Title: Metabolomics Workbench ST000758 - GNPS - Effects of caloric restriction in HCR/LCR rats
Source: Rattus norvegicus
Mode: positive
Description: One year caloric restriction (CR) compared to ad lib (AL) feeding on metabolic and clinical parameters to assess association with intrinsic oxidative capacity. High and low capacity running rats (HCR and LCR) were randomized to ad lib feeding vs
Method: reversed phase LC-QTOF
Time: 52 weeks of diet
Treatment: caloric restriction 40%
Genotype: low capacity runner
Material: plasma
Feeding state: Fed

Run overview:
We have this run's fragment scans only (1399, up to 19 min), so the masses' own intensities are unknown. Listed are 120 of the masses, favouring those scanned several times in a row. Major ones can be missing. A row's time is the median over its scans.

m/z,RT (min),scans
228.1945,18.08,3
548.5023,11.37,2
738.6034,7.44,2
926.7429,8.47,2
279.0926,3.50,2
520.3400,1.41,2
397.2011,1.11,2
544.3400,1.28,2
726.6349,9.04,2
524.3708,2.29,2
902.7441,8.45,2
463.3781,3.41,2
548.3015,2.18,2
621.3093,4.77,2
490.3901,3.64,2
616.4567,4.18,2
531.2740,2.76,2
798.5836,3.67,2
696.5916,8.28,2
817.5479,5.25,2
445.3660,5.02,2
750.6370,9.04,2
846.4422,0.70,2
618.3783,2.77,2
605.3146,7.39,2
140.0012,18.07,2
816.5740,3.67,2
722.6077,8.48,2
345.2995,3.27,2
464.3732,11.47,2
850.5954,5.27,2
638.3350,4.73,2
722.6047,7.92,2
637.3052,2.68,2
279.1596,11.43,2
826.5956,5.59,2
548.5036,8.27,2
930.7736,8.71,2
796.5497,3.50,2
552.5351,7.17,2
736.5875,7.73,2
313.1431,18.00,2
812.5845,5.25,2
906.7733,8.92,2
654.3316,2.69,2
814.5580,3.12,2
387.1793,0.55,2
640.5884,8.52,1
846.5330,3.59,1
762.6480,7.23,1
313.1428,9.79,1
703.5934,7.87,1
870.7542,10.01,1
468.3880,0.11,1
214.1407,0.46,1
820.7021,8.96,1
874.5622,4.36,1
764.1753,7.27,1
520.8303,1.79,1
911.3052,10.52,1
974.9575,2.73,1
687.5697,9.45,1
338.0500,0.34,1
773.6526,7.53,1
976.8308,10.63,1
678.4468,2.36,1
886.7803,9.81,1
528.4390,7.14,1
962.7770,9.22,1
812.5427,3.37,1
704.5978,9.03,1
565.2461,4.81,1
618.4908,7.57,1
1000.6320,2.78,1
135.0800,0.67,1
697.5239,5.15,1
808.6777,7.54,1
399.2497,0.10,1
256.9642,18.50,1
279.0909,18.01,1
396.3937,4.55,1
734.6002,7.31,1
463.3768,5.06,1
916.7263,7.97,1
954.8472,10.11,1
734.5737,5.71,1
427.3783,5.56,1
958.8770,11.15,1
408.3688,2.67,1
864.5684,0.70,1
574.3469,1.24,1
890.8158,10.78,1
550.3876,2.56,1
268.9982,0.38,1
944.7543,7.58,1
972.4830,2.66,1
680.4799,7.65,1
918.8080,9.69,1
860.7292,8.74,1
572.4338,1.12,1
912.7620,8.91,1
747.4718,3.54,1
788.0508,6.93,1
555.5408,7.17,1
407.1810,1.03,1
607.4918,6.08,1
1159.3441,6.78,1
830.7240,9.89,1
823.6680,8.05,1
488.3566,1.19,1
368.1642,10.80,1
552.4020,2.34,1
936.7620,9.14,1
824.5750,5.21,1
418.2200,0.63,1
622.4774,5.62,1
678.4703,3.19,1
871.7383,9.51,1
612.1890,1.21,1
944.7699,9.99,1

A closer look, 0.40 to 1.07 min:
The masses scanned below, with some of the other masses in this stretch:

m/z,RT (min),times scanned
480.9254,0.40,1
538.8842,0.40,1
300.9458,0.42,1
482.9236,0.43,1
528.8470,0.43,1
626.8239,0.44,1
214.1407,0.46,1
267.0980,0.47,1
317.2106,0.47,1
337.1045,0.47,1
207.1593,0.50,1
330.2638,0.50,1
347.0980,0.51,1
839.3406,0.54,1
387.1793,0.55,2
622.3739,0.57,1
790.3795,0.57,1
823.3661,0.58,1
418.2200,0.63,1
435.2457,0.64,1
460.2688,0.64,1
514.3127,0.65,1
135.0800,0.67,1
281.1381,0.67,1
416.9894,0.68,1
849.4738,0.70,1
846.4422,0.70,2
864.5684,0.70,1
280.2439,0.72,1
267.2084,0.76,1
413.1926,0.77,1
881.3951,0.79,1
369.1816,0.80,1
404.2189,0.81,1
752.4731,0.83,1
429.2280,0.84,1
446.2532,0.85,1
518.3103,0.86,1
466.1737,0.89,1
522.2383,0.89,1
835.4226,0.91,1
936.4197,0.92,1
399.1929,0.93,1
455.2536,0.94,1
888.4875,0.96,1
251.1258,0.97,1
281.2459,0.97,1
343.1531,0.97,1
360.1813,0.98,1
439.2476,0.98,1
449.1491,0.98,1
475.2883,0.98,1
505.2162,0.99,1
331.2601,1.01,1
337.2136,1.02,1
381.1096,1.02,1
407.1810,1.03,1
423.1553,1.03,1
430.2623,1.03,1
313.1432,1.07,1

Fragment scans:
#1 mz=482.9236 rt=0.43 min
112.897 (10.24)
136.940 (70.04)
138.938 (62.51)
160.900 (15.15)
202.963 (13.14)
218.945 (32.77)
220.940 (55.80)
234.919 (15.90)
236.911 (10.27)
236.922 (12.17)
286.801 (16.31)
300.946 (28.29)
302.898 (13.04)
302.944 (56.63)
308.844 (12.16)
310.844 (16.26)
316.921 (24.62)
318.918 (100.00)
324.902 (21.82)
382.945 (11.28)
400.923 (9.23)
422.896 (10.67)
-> Reads as inorganic or metal-containing ion. Confidence 0.80.

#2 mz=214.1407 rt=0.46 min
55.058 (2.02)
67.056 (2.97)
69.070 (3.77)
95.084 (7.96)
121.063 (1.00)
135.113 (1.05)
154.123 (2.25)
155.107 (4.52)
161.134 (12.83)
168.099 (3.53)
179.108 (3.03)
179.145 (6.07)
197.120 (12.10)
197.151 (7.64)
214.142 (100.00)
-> Losses from the precursor: C2H6O to 168.099. By mass alone: 135.113 C5H15N2O2+. No confident formula. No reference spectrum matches.

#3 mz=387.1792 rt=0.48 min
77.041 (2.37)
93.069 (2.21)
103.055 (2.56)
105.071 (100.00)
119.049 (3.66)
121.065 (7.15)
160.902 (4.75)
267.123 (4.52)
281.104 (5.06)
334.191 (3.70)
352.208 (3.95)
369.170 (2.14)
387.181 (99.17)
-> Tentatively Cc1ccc(C2OC3COC(c4ccc(C)cc4)OC3C(C(O)CO)O2)cc1 (C22H26O6, [M+H]+). Confidence 0.55.
Chance of each structure for C22H26O6 [M+H]+: 55% Cc1ccc(C2OC3COC(c4ccc(C)cc4)OC3C(C(O)CO)O2)cc1; 4% Cc1ccccc1C1(C)OC2COC(c3ccccc3)OC2C(C(O)CO)O1; 4% Cc1ccc(C2OCC(C3OC(c4ccc(C)cc4)OC3C(O)CO)O2)cc1; 3% Cc1cccc(C2OC3COC(c4cccc(C)c4)OC3C(C(O)CO)O2)c1; 34% other
Peak assignments: 105.071 C8H9+; 121.065 C8H9O+; 267.123 C14H19O5+; 281.104 C14H17O6+; 387.181 C22H27O6+ precursor

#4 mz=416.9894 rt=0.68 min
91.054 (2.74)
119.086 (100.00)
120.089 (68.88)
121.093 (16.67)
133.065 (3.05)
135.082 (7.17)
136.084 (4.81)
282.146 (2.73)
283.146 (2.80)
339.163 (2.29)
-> By mass alone: 135.082 C9H11O+, 119.086 C9H11+. No confident formula. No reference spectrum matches.

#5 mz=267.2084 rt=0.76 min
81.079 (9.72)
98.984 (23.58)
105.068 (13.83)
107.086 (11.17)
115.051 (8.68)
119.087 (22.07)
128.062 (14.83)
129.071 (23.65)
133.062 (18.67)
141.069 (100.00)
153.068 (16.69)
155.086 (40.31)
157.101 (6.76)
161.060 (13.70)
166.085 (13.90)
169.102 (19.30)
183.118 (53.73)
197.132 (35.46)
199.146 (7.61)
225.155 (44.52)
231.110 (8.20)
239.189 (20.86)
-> By mass alone: 107.086 C8H11+. No confident formula. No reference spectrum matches.

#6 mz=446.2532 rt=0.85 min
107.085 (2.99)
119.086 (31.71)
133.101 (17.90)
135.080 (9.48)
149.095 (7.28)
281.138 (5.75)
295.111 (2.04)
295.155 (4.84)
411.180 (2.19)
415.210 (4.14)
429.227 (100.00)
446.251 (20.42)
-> Losses from the precursor: NH3 to 429.227. By mass alone: 133.101 C10H13+, 119.086 C9H11+. No confident formula. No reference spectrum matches.

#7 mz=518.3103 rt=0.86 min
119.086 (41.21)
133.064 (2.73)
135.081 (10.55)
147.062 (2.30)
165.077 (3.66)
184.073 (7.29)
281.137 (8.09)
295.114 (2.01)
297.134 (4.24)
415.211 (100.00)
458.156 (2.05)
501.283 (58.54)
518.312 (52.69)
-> By mass alone: 135.081 C9H11O+, 119.086 C9H11+. Candidate ion formulas, none certain: C27H45NNaO7+ 0.11. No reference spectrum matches.

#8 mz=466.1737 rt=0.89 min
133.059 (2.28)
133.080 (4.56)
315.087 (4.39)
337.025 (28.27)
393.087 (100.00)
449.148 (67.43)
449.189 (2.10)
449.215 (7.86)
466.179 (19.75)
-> Losses from the precursor: NH3 to 449.148. Candidate ion formulas, none certain: C23H33ClN3OS2+ 0.11. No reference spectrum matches.

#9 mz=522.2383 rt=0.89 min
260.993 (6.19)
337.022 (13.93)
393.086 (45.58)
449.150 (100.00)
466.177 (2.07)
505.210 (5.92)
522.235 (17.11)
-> Candidate ion formulas, none certain: C23H40NO10S+ 0.32. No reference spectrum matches.

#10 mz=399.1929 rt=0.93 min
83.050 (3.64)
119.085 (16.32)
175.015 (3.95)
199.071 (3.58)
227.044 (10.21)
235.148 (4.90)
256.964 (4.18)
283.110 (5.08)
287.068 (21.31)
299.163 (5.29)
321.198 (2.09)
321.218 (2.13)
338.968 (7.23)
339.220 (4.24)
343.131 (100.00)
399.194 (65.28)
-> Losses from the precursor: C4H8 to 343.131. By mass alone: 119.085 C9H11+. No confident formula. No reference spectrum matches.

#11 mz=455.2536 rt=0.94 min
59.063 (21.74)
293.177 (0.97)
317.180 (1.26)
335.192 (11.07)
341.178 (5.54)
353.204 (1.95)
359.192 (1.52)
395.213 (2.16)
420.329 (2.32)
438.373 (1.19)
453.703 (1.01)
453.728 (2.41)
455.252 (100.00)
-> Best ion formula, uncertain: C26H35N2O5+. Another ion of the same compound would help confirm this.

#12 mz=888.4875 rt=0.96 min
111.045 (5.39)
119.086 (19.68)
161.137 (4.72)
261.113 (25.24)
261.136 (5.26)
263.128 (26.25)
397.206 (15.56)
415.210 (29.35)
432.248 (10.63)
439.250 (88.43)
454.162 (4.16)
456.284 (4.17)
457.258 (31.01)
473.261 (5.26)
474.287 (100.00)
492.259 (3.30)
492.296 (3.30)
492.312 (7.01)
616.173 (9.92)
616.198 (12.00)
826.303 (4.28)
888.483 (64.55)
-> By mass alone: 119.086 C9H11+, 111.045 C6H7O2+. No confident formula. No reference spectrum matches.

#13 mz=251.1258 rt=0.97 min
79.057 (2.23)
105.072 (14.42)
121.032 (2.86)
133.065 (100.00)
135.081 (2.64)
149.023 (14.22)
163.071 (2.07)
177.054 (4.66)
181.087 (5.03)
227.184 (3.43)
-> Best ion formula, uncertain: C14H19O4+. A better scan would help confirm this. Confidence 0.69.
Chance of each structure for C14H18O4 [M+H]+: 10% 2-methylpropanoyloxymethyl 4-ethylbenzoate, CCc1ccc(C(=O)OCOC(=O)C(C)C)cc1; 90% other
Peak assignments: 133.065 C9H9O+; 149.023 C8H5O3+; 181.087 C10H13O3+

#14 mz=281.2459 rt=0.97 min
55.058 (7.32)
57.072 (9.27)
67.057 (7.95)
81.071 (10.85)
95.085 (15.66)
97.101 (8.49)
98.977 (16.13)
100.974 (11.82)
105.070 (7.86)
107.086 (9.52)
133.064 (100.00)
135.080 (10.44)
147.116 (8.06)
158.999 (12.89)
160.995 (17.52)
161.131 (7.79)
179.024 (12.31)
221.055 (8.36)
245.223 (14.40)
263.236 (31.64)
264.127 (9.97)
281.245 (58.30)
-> Losses from the precursor: H2O to 263.236. By mass alone: 97.101 C7H13+, 95.085 C7H11+. No confident formula. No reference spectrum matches.

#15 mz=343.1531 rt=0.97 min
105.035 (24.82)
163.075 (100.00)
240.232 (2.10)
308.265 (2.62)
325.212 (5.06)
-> Tentatively Di(propylene glycol) dibenzoate, CC(COCC(C)OC(=O)c1ccccc1)OC(=O)c1ccccc1 (C20H22O5, [M+H]+). Confidence 0.68.
Chance of each structure for C20H22O5 [M+H]+: 68% Di(propylene glycol) dibenzoate, CC(COCC(C)OC(=O)c1ccccc1)OC(=O)c1ccccc1; 9% 2-(2-benzoyloxypropoxy)propyl benzoate, CC(COC(=O)c1ccccc1)OCC(C)OC(=O)c1ccccc1; 8% 3-(3-benzoyloxypropoxy)propyl benzoate, O=C(OCCCOCCCOC(=O)c1ccccc1)c1ccccc1; 8% 2-(1-benzoyloxypropan-2-yloxy)propyl benzoate, CC(COC(=O)c1ccccc1)OC(C)COC(=O)c1ccccc1; 7% other
Peak assignments: 105.035 C7H5O+; 163.075 C10H11O2+

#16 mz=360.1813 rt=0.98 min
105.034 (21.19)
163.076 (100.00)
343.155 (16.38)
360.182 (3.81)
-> Elutes with scan 15, and the two masses fit one molecule, C20H22O5, as [M+H]+ there and [M+NH4]+ here. Tentatively Di(propylene glycol) dibenzoate, CC(COCC(C)OC(=O)c1ccccc1)OC(=O)c1ccccc1 or a related isomer (C20H22O5, [M+NH4]+). Confidence 0.58.
Chance of each structure for C20H22O5 [M+NH4]+: 40% Di(propylene glycol) dibenzoate, CC(COCC(C)OC(=O)c1ccccc1)OC(=O)c1ccccc1; 8% 3-(3-benzoyloxypropoxy)propyl benzoate, O=C(OCCCOCCCOC(=O)c1ccccc1)c1ccccc1; 4% 2-(2-benzoyloxypropoxy)propyl benzoate, CC(COC(=O)c1ccccc1)OCC(C)OC(=O)c1ccccc1; 3% 2-(1-benzoyloxypropan-2-yloxy)propyl benzoate, CC(COC(=O)c1ccccc1)OC(C)COC(=O)c1ccccc1; 45% other
Peak assignments: 105.034 C7H5O+; 163.076 C10H11O2+; 343.155 C20H23O5+; 360.182 C20H26NO5+ precursor

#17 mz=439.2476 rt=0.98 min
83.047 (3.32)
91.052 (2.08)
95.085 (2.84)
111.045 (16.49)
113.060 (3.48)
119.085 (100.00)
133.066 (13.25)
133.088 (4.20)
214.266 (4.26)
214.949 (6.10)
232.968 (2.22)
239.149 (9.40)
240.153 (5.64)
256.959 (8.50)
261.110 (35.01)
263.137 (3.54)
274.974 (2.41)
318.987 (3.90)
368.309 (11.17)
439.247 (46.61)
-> Best ion formula, uncertain: C27H35O5+. A better scan would help confirm this. Confidence 0.69.
Peak assignments: 111.045 C6H7O2+; 119.085 C9H11+; 439.247 C27H35O5+ precursor

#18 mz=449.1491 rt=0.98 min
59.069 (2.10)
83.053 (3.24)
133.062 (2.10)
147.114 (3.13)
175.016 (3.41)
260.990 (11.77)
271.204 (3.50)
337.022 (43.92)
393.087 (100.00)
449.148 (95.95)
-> Best ion formula, uncertain: C19H31O8P2+. A better scan would help confirm this. Confidence 0.69.
Chance of each structure for C19H30O8P2 [M+H]+: 32% CC(C)(C)c1ccc(OP2(=O)OCC3(COP(=O)(O)OC3)CO2)c(C(C)(C)C)c1; 68% other
Peak assignments: 393.087 C15H23O8P2+; 449.148 C19H31O8P2+ precursor

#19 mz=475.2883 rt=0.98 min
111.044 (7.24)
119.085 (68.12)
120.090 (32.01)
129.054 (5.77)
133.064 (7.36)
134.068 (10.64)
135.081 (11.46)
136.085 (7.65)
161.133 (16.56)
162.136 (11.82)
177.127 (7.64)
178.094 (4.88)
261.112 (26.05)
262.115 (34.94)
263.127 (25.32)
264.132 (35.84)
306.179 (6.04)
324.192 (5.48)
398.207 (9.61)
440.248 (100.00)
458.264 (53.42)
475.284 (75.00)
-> Losses from the precursor: NH3 to 458.264. By mass alone: 161.133 C12H17+, 119.085 C9H11+. No confident formula. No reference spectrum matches.

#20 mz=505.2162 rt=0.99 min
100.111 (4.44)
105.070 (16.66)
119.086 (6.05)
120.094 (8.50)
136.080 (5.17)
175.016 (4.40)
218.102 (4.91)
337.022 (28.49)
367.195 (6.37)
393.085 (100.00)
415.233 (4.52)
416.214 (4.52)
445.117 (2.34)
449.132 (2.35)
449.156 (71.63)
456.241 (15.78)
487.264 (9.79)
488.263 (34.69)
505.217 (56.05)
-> Losses from the precursor: C4H8 to 449.156. By mass alone: 119.086 C9H11+, 105.070 C8H9+. No confident formula. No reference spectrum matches.

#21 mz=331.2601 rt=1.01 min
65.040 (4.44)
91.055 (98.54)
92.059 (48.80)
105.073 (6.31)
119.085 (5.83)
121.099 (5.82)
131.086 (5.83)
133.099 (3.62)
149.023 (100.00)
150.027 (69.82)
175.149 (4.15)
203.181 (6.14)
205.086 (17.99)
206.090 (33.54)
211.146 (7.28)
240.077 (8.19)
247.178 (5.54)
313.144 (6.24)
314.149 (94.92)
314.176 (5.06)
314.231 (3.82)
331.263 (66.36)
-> By mass alone: 131.086 C10H11+, 91.055 C7H7+. Often a marker: 91.055 (benzyl or tropylium); isomers are possible. No confident formula. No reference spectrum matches.

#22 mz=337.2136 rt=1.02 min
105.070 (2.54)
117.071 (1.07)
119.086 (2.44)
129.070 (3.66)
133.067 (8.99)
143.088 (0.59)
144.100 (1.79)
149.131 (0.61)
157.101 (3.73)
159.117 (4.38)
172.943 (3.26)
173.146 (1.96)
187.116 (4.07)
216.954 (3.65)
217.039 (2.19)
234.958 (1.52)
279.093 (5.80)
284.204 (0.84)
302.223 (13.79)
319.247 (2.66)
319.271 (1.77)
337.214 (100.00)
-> Best ion formula, uncertain: C18H34KO3+. Another ion of the same compound would help confirm this.

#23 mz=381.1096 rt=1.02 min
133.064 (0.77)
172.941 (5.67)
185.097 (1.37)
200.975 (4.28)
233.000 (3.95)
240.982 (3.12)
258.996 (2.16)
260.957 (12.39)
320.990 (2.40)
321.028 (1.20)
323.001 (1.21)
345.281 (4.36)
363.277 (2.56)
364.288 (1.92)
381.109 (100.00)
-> Appears at about the same time as scan 15, and the two masses fit one molecule, C20H22O5, as [M+H]+ there and [M+K]+ here. So this ion is probably C20H22KO5+.

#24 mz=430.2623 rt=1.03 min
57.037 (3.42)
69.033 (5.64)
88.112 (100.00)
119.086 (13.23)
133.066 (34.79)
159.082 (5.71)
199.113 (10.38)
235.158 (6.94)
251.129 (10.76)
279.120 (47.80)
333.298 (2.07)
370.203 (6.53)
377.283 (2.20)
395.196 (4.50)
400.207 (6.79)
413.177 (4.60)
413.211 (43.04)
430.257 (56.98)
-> By mass alone: 119.086 C9H11+, 88.112 C5H14N+. No confident formula. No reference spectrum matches.

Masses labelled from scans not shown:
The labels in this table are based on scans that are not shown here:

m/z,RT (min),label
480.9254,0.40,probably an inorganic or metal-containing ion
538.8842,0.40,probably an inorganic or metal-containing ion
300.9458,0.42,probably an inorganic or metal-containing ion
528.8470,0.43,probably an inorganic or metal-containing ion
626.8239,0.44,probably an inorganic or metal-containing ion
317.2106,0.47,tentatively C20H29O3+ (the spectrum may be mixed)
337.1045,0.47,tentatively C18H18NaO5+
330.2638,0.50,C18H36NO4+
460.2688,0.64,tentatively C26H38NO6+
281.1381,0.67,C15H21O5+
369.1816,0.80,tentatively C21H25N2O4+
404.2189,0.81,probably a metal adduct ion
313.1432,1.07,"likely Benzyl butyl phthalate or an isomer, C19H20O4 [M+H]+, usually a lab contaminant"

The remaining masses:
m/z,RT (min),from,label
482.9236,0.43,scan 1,probably an inorganic or metal-containing ion
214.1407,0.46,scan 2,no label
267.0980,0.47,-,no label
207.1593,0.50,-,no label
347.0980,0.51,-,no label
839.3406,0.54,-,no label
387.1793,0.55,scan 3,"tentatively Cc1ccc(C2OC3COC(c4ccc(C)cc4)OC3C(C(O)CO)O2)cc1, C22H26O6 [M+H]+"
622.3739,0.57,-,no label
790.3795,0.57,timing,probably [2M+NH4]+ of the molecule that gives 387.1793 (C22H26O6)
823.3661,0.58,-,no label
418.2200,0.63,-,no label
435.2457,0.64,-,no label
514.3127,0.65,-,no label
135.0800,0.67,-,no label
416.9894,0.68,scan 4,no label
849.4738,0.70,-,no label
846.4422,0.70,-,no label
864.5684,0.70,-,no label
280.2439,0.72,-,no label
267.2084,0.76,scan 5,no label
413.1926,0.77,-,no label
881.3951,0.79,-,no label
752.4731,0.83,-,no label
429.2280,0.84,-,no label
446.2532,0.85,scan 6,no label
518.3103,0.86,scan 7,no label
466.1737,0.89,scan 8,no label
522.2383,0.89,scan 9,no label
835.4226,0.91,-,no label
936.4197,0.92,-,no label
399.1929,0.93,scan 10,no label
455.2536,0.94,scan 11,tentatively C26H35N2O5+
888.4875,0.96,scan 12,no label
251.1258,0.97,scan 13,tentatively C14H19O4+
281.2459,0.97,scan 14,no label
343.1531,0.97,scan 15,"tentatively Di(propylene glycol) dibenzoate, C20H22O5 [M+H]+, usually a lab contaminant"
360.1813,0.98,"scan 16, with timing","probably [M+NH4]+ of the molecule that gives 343.1531 (tentatively Di(propylene glycol) dibenzoate), usually a lab contaminant"
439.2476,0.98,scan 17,tentatively C27H35O5+
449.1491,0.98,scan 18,tentatively C19H31O8P2+
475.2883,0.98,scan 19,no label
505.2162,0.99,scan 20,no label
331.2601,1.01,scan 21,no label
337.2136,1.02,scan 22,tentatively C18H34KO3+
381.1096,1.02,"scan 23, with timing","probably [M+K]+ of the molecule that gives 343.1531 (tentatively Di(propylene glycol) dibenzoate), usually a lab contaminant"
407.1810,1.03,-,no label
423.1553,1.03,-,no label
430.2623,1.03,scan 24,no label

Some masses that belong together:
- At 0.55 min, 2 masses probably come from one molecule, tentatively Cc1ccc(C2OC3COC(c4ccc(C)cc4)OC3C(C(O)CO)O2)cc1 (C22H26O6): 387.1793 [M+H]+ and 790.3795 [2M+NH4]+.
- At 0.97 min, 3 masses probably come from one molecule, tentatively Di(propylene glycol) dibenzoate (C20H22O5), usually a lab contaminant: 343.1531 [M+H]+, 360.1813 [M+NH4]+ and 381.1096 [M+K]+.